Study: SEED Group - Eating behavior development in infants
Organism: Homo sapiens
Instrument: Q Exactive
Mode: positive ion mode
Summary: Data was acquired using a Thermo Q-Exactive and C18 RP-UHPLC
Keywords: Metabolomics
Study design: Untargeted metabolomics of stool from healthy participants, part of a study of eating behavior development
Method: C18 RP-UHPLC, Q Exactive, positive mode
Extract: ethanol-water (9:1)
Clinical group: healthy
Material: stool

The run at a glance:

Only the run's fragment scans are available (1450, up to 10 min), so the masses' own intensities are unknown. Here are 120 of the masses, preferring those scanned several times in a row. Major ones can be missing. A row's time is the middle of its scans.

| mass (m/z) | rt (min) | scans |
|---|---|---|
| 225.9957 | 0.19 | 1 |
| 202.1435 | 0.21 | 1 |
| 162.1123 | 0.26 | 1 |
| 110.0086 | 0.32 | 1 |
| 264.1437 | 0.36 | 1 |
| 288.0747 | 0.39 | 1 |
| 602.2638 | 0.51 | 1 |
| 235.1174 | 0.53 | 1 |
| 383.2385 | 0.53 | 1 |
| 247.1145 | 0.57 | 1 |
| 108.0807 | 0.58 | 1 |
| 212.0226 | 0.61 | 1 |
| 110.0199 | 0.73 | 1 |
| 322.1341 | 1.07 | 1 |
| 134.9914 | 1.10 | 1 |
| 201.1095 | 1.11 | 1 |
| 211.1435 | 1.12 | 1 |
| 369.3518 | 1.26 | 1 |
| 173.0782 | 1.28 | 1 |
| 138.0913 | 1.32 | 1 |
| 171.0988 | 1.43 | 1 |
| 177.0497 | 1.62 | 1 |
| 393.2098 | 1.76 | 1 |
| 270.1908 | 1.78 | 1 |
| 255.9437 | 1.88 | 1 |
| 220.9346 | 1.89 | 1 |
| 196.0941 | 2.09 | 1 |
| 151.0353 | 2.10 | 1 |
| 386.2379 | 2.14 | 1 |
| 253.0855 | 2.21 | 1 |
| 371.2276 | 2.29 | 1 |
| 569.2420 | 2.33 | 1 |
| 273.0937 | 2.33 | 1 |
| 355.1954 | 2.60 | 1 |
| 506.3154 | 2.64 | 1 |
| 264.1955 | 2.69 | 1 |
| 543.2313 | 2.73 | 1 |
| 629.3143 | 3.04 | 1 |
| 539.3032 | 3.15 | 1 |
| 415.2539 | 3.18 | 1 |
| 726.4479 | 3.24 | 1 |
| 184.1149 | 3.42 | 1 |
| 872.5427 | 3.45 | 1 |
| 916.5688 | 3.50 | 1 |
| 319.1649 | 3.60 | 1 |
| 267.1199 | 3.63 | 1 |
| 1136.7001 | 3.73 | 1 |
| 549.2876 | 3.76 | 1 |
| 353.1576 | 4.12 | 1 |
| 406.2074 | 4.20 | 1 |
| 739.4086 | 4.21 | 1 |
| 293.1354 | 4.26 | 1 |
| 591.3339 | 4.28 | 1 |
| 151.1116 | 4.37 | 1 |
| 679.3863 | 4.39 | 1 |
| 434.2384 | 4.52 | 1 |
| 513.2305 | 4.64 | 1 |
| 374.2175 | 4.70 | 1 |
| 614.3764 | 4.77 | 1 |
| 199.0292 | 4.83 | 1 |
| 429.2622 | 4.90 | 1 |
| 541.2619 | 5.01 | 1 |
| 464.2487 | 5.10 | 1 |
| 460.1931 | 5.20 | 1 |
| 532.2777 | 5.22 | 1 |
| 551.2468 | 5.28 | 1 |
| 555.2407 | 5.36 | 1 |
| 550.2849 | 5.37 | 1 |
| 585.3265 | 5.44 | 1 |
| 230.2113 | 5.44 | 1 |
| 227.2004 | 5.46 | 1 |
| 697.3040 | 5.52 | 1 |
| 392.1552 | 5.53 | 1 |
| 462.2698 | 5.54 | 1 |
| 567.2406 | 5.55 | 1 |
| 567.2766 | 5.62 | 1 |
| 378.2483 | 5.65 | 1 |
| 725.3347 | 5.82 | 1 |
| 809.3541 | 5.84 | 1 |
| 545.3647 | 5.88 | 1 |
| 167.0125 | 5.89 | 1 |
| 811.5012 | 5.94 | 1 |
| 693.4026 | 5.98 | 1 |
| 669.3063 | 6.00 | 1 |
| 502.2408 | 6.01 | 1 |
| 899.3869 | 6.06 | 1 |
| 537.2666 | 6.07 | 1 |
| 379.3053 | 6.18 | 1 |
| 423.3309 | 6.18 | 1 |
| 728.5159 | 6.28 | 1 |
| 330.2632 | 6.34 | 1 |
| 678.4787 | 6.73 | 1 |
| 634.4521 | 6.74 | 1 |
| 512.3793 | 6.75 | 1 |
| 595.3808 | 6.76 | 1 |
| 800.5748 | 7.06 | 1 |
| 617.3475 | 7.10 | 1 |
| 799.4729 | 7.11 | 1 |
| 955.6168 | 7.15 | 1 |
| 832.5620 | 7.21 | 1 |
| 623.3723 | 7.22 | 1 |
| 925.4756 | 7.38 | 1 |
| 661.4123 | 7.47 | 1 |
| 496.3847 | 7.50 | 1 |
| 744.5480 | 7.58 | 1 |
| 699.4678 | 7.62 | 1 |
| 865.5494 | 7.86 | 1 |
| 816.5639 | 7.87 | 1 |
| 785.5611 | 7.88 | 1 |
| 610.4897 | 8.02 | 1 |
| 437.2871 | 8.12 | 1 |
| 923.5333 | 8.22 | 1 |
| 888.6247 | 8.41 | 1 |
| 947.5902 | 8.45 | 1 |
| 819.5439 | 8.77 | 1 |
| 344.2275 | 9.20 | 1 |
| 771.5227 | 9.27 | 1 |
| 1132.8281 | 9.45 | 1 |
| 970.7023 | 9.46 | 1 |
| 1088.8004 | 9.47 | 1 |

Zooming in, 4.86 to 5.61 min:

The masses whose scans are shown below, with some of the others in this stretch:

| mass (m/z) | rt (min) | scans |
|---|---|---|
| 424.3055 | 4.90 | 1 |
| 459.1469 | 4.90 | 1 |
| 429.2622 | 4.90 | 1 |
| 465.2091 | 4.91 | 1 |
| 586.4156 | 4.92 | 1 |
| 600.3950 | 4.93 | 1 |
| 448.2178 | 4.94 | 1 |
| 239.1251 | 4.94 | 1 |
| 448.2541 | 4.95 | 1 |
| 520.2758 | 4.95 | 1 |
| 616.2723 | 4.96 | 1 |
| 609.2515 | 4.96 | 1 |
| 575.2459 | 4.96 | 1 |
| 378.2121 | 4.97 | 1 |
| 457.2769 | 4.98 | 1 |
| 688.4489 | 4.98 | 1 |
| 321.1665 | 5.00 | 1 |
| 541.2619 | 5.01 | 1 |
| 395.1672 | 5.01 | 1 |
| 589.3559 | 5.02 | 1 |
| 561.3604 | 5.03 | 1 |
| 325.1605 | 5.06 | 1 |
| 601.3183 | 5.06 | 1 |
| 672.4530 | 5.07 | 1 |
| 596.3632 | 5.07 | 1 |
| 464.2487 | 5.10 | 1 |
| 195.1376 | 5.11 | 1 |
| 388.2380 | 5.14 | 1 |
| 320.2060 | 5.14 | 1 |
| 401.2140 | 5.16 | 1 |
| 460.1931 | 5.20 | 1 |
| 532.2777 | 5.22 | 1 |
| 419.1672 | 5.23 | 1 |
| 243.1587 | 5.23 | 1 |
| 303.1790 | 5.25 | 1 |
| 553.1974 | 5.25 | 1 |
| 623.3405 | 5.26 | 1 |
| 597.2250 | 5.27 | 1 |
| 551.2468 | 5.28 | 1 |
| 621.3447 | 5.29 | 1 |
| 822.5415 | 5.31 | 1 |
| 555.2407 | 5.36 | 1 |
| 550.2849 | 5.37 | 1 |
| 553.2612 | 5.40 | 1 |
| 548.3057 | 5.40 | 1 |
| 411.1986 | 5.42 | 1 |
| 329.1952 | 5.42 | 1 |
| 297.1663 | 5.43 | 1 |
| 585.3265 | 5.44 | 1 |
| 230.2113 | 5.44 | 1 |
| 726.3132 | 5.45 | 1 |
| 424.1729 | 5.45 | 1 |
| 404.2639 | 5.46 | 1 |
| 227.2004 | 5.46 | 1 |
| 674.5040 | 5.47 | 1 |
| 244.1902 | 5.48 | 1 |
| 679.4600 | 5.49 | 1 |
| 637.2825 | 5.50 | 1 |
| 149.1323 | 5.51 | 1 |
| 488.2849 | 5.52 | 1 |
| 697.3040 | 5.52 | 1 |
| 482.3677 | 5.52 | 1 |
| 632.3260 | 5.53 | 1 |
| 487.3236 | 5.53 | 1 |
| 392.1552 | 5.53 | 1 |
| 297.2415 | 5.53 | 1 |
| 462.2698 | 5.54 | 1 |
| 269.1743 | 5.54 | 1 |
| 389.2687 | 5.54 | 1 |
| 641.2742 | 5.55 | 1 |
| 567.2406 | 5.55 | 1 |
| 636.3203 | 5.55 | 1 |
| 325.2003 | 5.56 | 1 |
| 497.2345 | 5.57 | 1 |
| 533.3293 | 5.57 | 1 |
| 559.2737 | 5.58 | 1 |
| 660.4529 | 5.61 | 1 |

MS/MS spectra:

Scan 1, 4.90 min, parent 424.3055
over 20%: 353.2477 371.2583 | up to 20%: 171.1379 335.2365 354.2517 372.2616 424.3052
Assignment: [M+NH4]+ of C24H38O5; probably 3-Dehydrocholic acid, CC(CCC(=O)O)C1CCC2C3C(O)CC4CC(=O)CCC4(C)C3CC(O)C12C or a near isomer. Estimated probability 0.87. Likely class: Steroids and steroid derivatives.
Peak assignments:
- 335.2365: C24H31O+
- 353.2477: C24H33O2+
- 371.2583: C24H35O3+
- 424.3052: C24H42NO5+ precursor
Ranked candidates for C24H38O5 [M+NH4]+:
- 0.31 3-Dehydrocholic acid, CC(CCC(=O)O)C1CCC2C3C(O)CC4CC(=O)CCC4(C)C3CC(O)C12C
- 0.69 not listed

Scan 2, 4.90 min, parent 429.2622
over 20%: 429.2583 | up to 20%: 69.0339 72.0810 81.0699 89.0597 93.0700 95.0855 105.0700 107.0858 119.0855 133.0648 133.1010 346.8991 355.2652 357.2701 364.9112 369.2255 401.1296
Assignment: Appears at about the same time as scan 1, and together they fit one molecule, C24H38O5, as [M+NH4]+ there and [M+Na]+ here. From this scan alone: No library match. Formula: undetermined. Small ions: 119.0855 C9H11+, 107.0858 C8H11+, 105.0700 C8H9+, 95.0855 C7H11+, 93.0700 C7H9+, 89.0597 C4H9O2+, 81.0699 C6H9+, 72.0810 C4H10N+, 69.0339 C4H5O+.

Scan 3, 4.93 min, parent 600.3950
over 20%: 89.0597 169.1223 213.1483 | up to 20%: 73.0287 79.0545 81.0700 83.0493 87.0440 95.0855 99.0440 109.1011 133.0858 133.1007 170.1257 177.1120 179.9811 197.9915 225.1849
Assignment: Likely formula C28H54O12 ([M+NH4]+, ion C28H58NO12+). Estimated probability 0.89.
Peak assignments:
- 73.0287: C3H5O2+
- 81.0700: C6H9+
- 83.0493: C5H7O+
- 87.0440: C4H7O2+
- 89.0597: C4H9O2+
- 99.0440: C5H7O2+
- 169.1223: C10H17O2+
- 177.1120: C8H17O4+
- 213.1483: C12H21O3+
- 225.1849: C14H25O2+

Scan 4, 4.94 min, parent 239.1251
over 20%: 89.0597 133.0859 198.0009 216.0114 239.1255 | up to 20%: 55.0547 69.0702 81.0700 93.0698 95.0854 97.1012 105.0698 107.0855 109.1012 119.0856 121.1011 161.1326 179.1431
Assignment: Likely formula C11H20O4 ([M+Na]+, ion C11H20NaO4+). Estimated probability 0.75.
Peak assignments:
- 55.0547: C4H7+
- 69.0702: C5H9+
- 81.0700: C6H9+
- 89.0597: C4H9O2+
- 93.0698: C7H9+
- 95.0854: C7H11+
- 97.1012: C7H13+
- 105.0698: C8H9+
- 107.0855: C8H11+
- 109.1012: C8H13+
- 119.0856: C9H11+
- 121.1011: C9H13+
- 239.1255: C11H20NaO4+ precursor

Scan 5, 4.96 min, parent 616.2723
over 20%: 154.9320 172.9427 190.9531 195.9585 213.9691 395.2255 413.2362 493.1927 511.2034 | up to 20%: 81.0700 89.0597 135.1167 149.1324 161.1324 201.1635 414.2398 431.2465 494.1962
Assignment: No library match. Formula: undetermined. Small ions: 161.1324 C12H17+, 149.1324 C11H17+, 135.1167 C10H15+, 89.0597 C4H9O2+, 81.0700 C6H9+.

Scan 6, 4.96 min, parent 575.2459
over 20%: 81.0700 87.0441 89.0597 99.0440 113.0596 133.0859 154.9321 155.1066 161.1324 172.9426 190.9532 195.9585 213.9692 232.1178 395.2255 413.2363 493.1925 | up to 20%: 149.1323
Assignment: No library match. Formula: undetermined. Small ions: 161.1324 C12H17+, 155.1066 C9H15O2+, 149.1323 C11H17+, 113.0596 C6H9O2+, 99.0440 C5H7O2+, 89.0597 C4H9O2+, 87.0441 C4H7O2+, 81.0700 C6H9+.

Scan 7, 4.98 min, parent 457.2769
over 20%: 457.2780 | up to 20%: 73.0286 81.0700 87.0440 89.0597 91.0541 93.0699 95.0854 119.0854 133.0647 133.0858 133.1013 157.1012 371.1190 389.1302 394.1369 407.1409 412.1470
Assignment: Ion formula probably C22H42NaO8+. This ion alone may not settle the call.

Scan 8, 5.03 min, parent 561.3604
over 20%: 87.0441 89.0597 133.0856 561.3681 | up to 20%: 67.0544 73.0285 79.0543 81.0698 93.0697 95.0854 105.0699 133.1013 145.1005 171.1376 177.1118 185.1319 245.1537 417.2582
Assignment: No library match. Formula: undetermined. Small ions: 171.1376 C10H19O2+, 145.1005 C11H13+, 105.0699 C8H9+, 95.0854 C7H11+, 93.0697 C7H9+, 89.0597 C4H9O2+, 87.0441 C4H7O2+, 81.0698 C6H9+, 79.0543 C6H7+, 73.0285 C3H5O2+, 67.0544 C5H7+.

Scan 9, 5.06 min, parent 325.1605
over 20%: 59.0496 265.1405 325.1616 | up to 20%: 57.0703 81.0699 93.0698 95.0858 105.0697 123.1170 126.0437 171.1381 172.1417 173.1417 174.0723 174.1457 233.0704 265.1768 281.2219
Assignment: Ion formula probably C15H26NaO6+. This spectrum alone may not be enough to confirm it. Estimated probability 0.52.
Peak assignments:
- 57.0703: C4H9+
- 59.0496: C3H7O+
- 81.0699: C6H9+
- 93.0698: C7H9+
- 95.0858: C7H11+
- 105.0697: C8H9+
- 123.1170: C9H15+
- 171.1381: C10H19O2+
- 265.1405: C13H22NaO4+
- 325.1616: C15H26NaO6+ precursor

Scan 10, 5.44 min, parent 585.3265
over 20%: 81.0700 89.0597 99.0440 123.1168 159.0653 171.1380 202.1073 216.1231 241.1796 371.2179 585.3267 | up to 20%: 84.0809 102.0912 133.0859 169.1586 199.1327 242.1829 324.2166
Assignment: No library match. Formula: undetermined. Small ions: 171.1380 C10H19O2+, 169.1586 C11H21O+, 159.0653 C7H11O4+, 123.1168 C9H15+, 102.0912 C5H12NO+, 99.0440 C5H7O2+, 89.0597 C4H9O2+, 84.0809 C5H10N+, 81.0700 C6H9+.

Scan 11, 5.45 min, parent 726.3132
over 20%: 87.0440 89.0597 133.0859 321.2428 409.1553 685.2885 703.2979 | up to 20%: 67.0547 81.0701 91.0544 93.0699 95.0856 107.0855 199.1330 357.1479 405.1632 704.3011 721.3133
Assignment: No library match. Formula: undetermined. Small ions: 107.0855 C8H11+, 95.0856 C7H11+, 93.0699 C7H9+, 91.0544 C7H7+, 89.0597 C4H9O2+, 87.0440 C4H7O2+, 81.0701 C6H9+, 67.0547 C5H7+.

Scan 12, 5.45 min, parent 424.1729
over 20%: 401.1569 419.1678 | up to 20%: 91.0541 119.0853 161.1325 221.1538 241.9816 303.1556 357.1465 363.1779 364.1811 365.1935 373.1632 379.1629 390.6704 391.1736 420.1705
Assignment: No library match. Formula: undetermined. Small ions: 161.1325 C12H17+, 91.0541 C7H7+.

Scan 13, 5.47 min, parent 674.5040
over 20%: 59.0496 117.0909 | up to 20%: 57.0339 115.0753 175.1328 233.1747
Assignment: Best structure, with high confidence: PPG (11), CC(O)COC(C)COC(C)COC(C)COC(C)COC(C)COC(C)COC(C)COC(C)COC(C)COC(C)CO (C33H68O12, [M+NH4]+). Estimated probability 0.94. Likely class: Organooxygen compounds.
Peak assignments:
- 57.0339: C3H5O+
- 59.0496: C3H7O+
- 115.0753: C6H11O2+
- 117.0909: C6H13O2+
- 175.1328: C9H19O3+
- 233.1747: C12H25O4+
Ranked candidates for C33H68O12 [M+NH4]+:
- 0.94 PPG (11), CC(O)COC(C)COC(C)COC(C)COC(C)COC(C)COC(C)COC(C)COC(C)COC(C)COC(C)CO
- 0.06 not listed

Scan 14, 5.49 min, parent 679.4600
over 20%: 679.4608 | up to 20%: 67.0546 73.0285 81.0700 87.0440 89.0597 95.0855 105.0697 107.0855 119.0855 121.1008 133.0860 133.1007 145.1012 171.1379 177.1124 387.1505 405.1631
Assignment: Appears at about the same time as scan 13, and the two masses fit one molecule, C33H68O12, as [M+NH4]+ there and [M+Na]+ here. [M+Na]+ of C33H68O12; best candidate, uncertain: PPG (11), CC(O)COC(C)COC(C)COC(C)COC(C)COC(C)COC(C)COC(C)COC(C)COC(C)COC(C)CO. This ion alone may not settle the call. Estimated probability 0.59.
Peak assignments:
- 67.0546: C5H7+
- 73.0285: C3H5O2+
- 81.0700: C6H9+
- 87.0440: C4H7O2+
- 89.0597: C4H9O2+
- 95.0855: C7H11+
- 105.0697: C8H9+
- 107.0855: C8H11+
- 119.0855: C9H11+
- 121.1008: C9H13+
- 145.1012: C11H13+
- 171.1379: C10H19O2+
- 177.1124: C8H17O4+
- 679.4608: C33H68NaO12+ precursor

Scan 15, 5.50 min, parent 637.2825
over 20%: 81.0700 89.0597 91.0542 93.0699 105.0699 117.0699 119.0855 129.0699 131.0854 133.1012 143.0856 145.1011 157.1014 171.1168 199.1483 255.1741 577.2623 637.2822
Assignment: Ion formula probably C30H46NaO13+. Estimated probability 0.56.
Peak assignments:
- 81.0700: C6H9+
- 89.0597: C4H9O2+
- 91.0542: C7H7+
- 93.0699: C7H9+
- 105.0699: C8H9+
- 117.0699: C9H9+
- 119.0855: C9H11+
- 129.0699: C10H9+
- 131.0854: C10H11+
- 143.0856: C11H11+
- 145.1011: C11H13+
- 157.1014: C12H13+
- 171.1168: C13H15+
- 199.1483: C15H19+
- 255.1741: C18H23O+
- 577.2623: C28H42NaO11+
- 637.2822: C30H46NaO13+ precursor

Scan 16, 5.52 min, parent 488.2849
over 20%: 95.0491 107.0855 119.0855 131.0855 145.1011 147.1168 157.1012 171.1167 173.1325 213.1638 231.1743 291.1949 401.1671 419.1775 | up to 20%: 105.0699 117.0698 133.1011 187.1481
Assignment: Likely formula C24H38O9 ([M+NH4]+, ion C24H42NO9+). Estimated probability 0.90.
Peak assignments:
- 95.0491: C6H7O+
- 105.0699: C8H9+
- 107.0855: C8H11+
- 117.0698: C9H9+
- 119.0855: C9H11+
- 131.0855: C10H11+
- 145.1011: C11H13+
- 147.1168: C11H15+
- 157.1012: C12H13+
- 171.1167: C13H15+
- 173.1325: C13H17+
- 187.1481: C14H19+
- 213.1638: C16H21+
- 231.1743: C16H23O+
- 291.1949: C18H27O3+

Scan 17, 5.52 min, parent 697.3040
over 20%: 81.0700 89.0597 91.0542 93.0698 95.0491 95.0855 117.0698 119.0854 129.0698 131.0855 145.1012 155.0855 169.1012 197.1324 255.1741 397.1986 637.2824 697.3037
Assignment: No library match. Tentative formulas, best first: C27H54O18P+, score 0.32; C32H50NaO15+, score 0.14. Neutral losses: C2H4O2 to 637.2824. Small ions: 169.1012 C13H13+, 155.0855 C12H11+, 145.1012 C11H13+, 131.0855 C10H11+, 129.0698 C10H9+, 119.0854 C9H11+, 117.0698 C9H9+, 95.0855 C7H11+, 95.0491 C6H7O+, 93.0698 C7H9+, 91.0542 C7H7+, 89.0597 C4H9O2+, 81.0700 C6H9+.

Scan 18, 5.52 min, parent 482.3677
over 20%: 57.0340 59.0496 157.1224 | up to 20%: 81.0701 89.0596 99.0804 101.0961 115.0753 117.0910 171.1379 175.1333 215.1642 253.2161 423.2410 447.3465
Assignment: Likely formula C24H48O8 ([M+NH4]+, ion C24H52NO8+). Estimated probability 0.88.
Peak assignments:
- 57.0340: C3H5O+
- 59.0496: C3H7O+
- 81.0701: C6H9+
- 99.0804: C6H11O+
- 101.0961: C6H13O+
- 115.0753: C6H11O2+
- 117.0910: C6H13O2+
- 157.1224: C9H17O2+
- 171.1379: C10H19O2+
- 253.2161: C16H29O2+
Ranked candidates for C24H48O8 [M+NH4]+:
- 0.10 C=CCOCC(C)OCC(C)OCC(C)OCC(C)OCC(C)OCC(C)OCC(C)O (in silico)
- 0.08 1,5,9,13,17,21,25,29-octaoxacyclodotriacontane, C1COCCCOCCCOCCCOCCCOCCCOCCCOCCCOC1
- 0.82 not listed

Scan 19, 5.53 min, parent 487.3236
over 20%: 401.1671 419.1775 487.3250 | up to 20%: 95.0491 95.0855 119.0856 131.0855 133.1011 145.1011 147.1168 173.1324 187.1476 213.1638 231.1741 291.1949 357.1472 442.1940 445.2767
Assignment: Appears at about the same time as scan 18, and the two masses fit one molecule, C24H48O8, as [M+NH4]+ there and [M+Na]+ here. That would make the ion C24H48NaO8+.
Peak assignments:
- 95.0491: C6H7O+
- 95.0855: C7H11+
- 119.0856: C9H11+
- 131.0855: C10H11+
- 145.1011: C11H13+
- 147.1168: C11H15+
- 173.1324: C13H17+
- 187.1476: C14H19+
- 213.1638: C16H21+
- 231.1741: C16H23O+
- 445.2767: C21H42NaO8+
- 487.3250: C24H48NaO8+ precursor

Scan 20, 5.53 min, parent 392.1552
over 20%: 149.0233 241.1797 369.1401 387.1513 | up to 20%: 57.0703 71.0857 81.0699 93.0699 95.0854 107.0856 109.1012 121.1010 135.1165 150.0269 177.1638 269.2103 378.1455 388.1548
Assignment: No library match. Formula: undetermined. Small ions: 135.1165 C10H15+, 121.1010 C9H13+, 109.1012 C8H13+, 107.0856 C8H11+, 95.0854 C7H11+, 93.0699 C7H9+, 81.0699 C6H9+, 71.0857 C5H11+, 57.0703 C4H9+.

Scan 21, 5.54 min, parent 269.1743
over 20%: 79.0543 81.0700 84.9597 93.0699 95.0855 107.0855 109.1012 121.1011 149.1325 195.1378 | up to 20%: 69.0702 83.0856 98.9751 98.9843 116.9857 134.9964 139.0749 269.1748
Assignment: Likely formula C15H24O4 ([M+H]+, ion C15H25O4+). Estimated probability 0.75.
Peak assignments:
- 69.0702: C5H9+
- 79.0543: C6H7+
- 81.0700: C6H9+
- 83.0856: C6H11+
- 93.0699: C7H9+
- 95.0855: C7H11+
- 107.0855: C8H11+
- 109.1012: C8H13+
- 121.1011: C9H13+
- 139.0749: C8H11O2+
- 149.1325: C11H17+
- 195.1378: C12H19O2+
- 269.1748: C15H25O4+ precursor

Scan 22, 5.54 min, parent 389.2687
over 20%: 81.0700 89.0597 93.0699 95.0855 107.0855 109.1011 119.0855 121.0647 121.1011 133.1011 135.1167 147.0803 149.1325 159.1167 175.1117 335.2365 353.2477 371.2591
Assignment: [M+H]+ of C24H36O4; a weak lead is 3,6-Diketocholanic acid, CC(CCC(=O)O)C1CCC2C3CC(=O)C4CC(=O)CCC4(C)C3CCC12C or something close to it. Estimated probability 0.55. Likely class: Steroids and steroid derivatives.
Peak assignments:
- 81.0700: C6H9+
- 93.0699: C7H9+
- 95.0855: C7H11+
- 107.0855: C8H11+
- 109.1011: C8H13+
- 119.0855: C9H11+
- 121.0647: C8H9O+
- 121.1011: C9H13+
- 135.1167: C10H15+
- 147.0803: C10H11O+
- 149.1325: C11H17+
- 159.1167: C12H15+
- 175.1117: C12H15O+
- 335.2365: C24H31O+
- 353.2477: C24H33O2+
- 371.2591: C24H35O3+
Ranked candidates for C24H36O4 [M+H]+:
- 0.13 3,6-Diketocholanic acid, CC(CCC(=O)O)C1CCC2C3CC(=O)C4CC(=O)CCC4(C)C3CCC12C
- 0.08 CC(CCC(=O)O)C1CCC2C3CCC4CC(=O)C(=O)CC4(C)C3CCC12C
- 0.05 CC(CCC(=O)O)C1CCC2C3C(O)CC4CC(=O)C=CC4(C)C3CCC12C (in silico)
- 0.04 3beta-Hydroxy-11-oxo-5beta-chol-8-en-24-oic Acid, CC(CCC(=O)O)C1CCC2C3=C(C(=O)CC21C)C1(C)CCC(O)CC1CC3
- 0.70 not listed

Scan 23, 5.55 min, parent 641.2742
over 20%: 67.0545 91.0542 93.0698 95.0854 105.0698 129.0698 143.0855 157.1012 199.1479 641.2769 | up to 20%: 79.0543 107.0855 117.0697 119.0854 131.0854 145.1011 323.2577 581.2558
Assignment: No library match. Tentative formulas, best first: C38H41O9+, score 0.63; C26H45N2O16+, score 0.16. The first would be C38H40O9 as [M+H]+. Under C38H41O9+: assigned ions: 199.1479 C15H19+, 157.1012 C12H13+, 145.1011 C11H13+, 143.0855 C11H11+, 131.0854 C10H11+, 129.0698 C10H9+, 119.0854 C9H11+, 117.0697 C9H9+, 107.0855 C8H11+, 105.0698 C8H9+, 95.0854 C7H11+, 93.0698 C7H9+, 91.0542 C7H7+, 79.0543 C6H7+, 67.0545 C5H7+.

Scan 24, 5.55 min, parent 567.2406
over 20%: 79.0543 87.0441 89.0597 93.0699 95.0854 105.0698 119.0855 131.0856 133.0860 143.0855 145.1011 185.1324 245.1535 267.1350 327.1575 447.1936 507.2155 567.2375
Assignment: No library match. Formula: undetermined. Small ions: 145.1011 C11H13+, 143.0855 C11H11+, 131.0856 C10H11+, 119.0855 C9H11+, 105.0698 C8H9+, 95.0854 C7H11+, 93.0699 C7H9+, 89.0597 C4H9O2+, 87.0441 C4H7O2+, 79.0543 C6H7+.

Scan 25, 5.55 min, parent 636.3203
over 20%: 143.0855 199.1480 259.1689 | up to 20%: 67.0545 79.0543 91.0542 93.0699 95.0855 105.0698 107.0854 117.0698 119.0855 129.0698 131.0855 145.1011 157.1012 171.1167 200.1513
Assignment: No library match. Tentative formulas, best first: C33H50NO9S+, score 0.13. Small ions: 171.1167 C13H15+, 157.1012 C12H13+, 145.1011 C11H13+, 143.0855 C11H11+, 131.0855 C10H11+, 129.0698 C10H9+, 119.0855 C9H11+, 117.0698 C9H9+, 107.0854 C8H11+, 105.0698 C8H9+, 95.0855 C7H11+, 93.0699 C7H9+, 91.0542 C7H7+, 79.0543 C6H7+, 67.0545 C5H7+.

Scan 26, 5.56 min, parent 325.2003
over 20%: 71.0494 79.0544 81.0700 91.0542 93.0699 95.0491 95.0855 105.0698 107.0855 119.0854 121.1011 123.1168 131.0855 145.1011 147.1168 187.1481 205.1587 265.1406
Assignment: Ion formula probably C18H29O5+. A better scan would help confirm this. Estimated probability 0.77.
Peak assignments:
- 71.0494: C4H7O+
- 79.0544: C6H7+
- 81.0700: C6H9+
- 91.0542: C7H7+
- 93.0699: C7H9+
- 95.0491: C6H7O+
- 95.0855: C7H11+
- 105.0698: C8H9+
- 107.0855: C8H11+
- 119.0854: C9H11+
- 121.1011: C9H13+
- 123.1168: C9H15+
- 131.0855: C10H11+
- 145.1011: C11H13+
- 147.1168: C11H15+
- 187.1481: C14H19+
- 205.1587: C14H21O+

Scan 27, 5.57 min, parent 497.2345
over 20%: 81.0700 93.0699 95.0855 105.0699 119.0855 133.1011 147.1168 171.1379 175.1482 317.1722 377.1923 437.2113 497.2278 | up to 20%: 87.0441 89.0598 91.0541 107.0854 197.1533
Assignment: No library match. Formula: undetermined. Neutral losses: C6H12O6 to 317.1722. Small ions: 171.1379 C10H19O2+, 147.1168 C11H15+, 119.0855 C9H11+, 107.0854 C8H11+, 105.0699 C8H9+, 95.0855 C7H11+, 93.0699 C7H9+, 91.0541 C7H7+, 89.0598 C4H9O2+, 87.0441 C4H7O2+, 81.0700 C6H9+.

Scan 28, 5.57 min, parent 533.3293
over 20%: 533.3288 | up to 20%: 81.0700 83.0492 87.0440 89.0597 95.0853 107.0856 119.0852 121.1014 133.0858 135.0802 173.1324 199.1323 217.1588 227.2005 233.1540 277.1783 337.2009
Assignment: Likely formula C25H50O10 ([M+Na]+, ion C25H50NaO10+). This ion alone may not settle the call. Estimated probability 0.79.
Peak assignments:
- 81.0700: C6H9+
- 83.0492: C5H7O+
- 87.0440: C4H7O2+
- 89.0597: C4H9O2+
- 95.0853: C7H11+
- 107.0856: C8H11+
- 119.0852: C9H11+
- 121.1014: C9H13+
- 135.0802: C9H11O+
- 173.1324: C13H17+
- 199.1323: C11H19O3+
- 217.1588: C15H21O+
- 227.2005: C14H27O2+
- 233.1540: C15H21O2+
- 533.3288: C25H50NaO10+ precursor

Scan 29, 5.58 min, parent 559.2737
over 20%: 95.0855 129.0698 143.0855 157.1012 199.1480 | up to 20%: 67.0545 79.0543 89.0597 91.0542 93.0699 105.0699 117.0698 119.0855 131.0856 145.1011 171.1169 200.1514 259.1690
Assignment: Ion formula probably C27H43O12+. Estimated probability 0.70.
Peak assignments:
- 67.0545: C5H7+
- 79.0543: C6H7+
- 89.0597: C4H9O2+
- 91.0542: C7H7+
- 93.0699: C7H9+
- 95.0855: C7H11+
- 105.0699: C8H9+
- 117.0698: C9H9+
- 119.0855: C9H11+
- 129.0698: C10H9+
- 131.0856: C10H11+
- 143.0855: C11H11+
- 145.1011: C11H13+
- 157.1012: C12H13+
- 171.1169: C13H15+
- 199.1480: C15H19+
- 259.1690: C17H23O2+

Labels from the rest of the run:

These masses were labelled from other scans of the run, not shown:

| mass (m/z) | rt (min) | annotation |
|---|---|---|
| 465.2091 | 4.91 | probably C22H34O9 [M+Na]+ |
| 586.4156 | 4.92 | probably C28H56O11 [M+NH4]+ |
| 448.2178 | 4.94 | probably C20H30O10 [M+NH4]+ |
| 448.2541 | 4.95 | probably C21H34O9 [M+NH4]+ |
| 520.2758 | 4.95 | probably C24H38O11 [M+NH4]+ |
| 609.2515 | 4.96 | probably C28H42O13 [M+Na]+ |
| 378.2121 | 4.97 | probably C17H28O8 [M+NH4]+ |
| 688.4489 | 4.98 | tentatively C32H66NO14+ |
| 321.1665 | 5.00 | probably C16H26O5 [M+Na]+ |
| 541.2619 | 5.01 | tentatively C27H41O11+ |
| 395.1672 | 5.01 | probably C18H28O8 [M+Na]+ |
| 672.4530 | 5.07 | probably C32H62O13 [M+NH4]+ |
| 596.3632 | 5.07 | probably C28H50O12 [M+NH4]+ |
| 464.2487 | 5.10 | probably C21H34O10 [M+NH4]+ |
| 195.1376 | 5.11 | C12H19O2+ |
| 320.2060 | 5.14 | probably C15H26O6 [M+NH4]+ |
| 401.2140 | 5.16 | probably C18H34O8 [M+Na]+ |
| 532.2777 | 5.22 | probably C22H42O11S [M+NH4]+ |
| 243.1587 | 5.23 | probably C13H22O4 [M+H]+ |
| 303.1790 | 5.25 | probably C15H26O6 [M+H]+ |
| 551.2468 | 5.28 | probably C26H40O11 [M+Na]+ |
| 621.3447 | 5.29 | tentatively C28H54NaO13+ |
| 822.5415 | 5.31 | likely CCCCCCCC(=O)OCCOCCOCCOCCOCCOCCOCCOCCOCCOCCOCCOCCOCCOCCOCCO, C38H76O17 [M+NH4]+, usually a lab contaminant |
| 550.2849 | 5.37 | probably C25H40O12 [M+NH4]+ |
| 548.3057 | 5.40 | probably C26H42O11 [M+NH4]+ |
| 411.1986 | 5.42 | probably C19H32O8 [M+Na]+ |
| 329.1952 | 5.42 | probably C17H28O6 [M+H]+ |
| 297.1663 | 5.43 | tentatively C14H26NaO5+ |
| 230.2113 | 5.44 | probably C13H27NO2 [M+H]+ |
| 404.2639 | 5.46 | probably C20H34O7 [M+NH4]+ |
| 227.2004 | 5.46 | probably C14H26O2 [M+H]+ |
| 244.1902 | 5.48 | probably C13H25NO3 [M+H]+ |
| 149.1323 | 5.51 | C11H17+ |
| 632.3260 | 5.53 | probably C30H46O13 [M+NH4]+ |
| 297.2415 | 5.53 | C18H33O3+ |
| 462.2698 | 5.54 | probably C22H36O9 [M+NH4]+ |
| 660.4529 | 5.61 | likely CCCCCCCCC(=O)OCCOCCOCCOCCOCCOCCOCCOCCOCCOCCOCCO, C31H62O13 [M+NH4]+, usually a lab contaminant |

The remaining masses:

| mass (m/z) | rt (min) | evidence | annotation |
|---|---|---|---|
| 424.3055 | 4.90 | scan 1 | likely 3-Dehydrocholic acid or an isomer, C24H38O5 [M+NH4]+ |
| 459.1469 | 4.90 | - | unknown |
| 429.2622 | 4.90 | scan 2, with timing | probably [M+Na]+ of the molecule that gives 424.3055 (likely 3-Dehydrocholic acid or an isomer) |
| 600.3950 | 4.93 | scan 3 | probably C28H54O12 [M+NH4]+ |
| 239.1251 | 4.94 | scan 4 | probably C11H20O4 [M+Na]+ |
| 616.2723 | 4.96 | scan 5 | unknown |
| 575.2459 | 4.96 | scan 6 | unknown |
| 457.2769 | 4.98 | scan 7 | tentatively C22H42NaO8+ |
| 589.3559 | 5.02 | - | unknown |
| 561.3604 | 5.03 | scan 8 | unknown |
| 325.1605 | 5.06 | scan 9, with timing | probably [M+Na]+ of the molecule that gives 320.2060 (C15H26O6) |
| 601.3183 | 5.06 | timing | probably [M+Na]+ of the molecule that gives 596.3632 (C28H50O12) |
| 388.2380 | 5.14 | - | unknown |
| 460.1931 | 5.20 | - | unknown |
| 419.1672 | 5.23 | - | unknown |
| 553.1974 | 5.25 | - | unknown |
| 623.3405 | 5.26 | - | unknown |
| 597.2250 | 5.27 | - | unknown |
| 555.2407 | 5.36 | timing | probably [M+Na]+ of the molecule that gives 550.2849 (C25H40O12) |
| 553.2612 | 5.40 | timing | probably [M+Na]+ of the molecule that gives 548.3057 (C26H42O11) |
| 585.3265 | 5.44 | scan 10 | unknown |
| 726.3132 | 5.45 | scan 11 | unknown |
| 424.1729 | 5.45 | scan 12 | unknown |
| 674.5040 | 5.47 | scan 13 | PPG (11), C33H68O12 [M+NH4]+, usually a lab contaminant |
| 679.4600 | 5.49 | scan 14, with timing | probably [M+Na]+ of the molecule that gives 674.5040 (PPG (11)), usually a lab contaminant |
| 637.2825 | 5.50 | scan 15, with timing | probably [M+Na]+ of the molecule that gives 632.3260 (C30H46O13) |
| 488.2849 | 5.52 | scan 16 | probably C24H38O9 [M+NH4]+ |
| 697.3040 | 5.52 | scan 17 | unknown |
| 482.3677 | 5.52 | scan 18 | probably C24H48O8 [M+NH4]+ |
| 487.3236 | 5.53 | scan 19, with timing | probably [M+Na]+ of the molecule that gives 482.3677 (C24H48O8) |
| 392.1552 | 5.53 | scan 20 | unknown |
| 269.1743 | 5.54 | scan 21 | probably C15H24O4 [M+H]+ |
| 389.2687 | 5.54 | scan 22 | tentatively 3,6-Diketocholanic acid or an isomer, C24H36O4 [M+H]+ |
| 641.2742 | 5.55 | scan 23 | unknown |
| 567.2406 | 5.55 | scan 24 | unknown |
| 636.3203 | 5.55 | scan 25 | unknown |
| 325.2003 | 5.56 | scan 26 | tentatively C18H29O5+ |
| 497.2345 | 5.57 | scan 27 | unknown |
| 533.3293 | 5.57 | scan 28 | probably C25H50O10 [M+Na]+ |
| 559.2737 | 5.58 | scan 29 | tentatively C27H43O12+ |

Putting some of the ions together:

- At 4.90 min, 2 masses probably come from one molecule, likely 3-Dehydrocholic acid or an isomer (C24H38O5): 424.3055 [M+NH4]+ and 429.2622 [M+Na]+.
- At 5.07 min, 2 masses probably come from one molecule, C28H50O12: 596.3632 [M+NH4]+ and 601.3183 [M+Na]+.
- At 5.14 min, 2 masses probably come from one molecule, C15H26O6: 320.2060 [M+NH4]+ and 325.1605 [M+Na]+.
- At 5.37 min, 2 masses probably come from one molecule, C25H40O12: 550.2849 [M+NH4]+ and 555.2407 [M+Na]+.
- At 5.40 min, 2 masses probably come from one molecule, C26H42O11: 548.3057 [M+NH4]+ and 553.2612 [M+Na]+.
- At 5.47 min, 2 masses probably come from one molecule, PPG (11) (C33H68O12), usually a lab contaminant: 674.5040 [M+NH4]+ and 679.4600 [M+Na]+.
- At 5.52 min, 2 masses probably come from one molecule, C24H48O8: 482.3677 [M+NH4]+ and 487.3236 [M+Na]+.
- At 5.53 min, 2 masses probably come from one molecule, C30H46O13: 632.3260 [M+NH4]+ and 637.2825 [M+Na]+.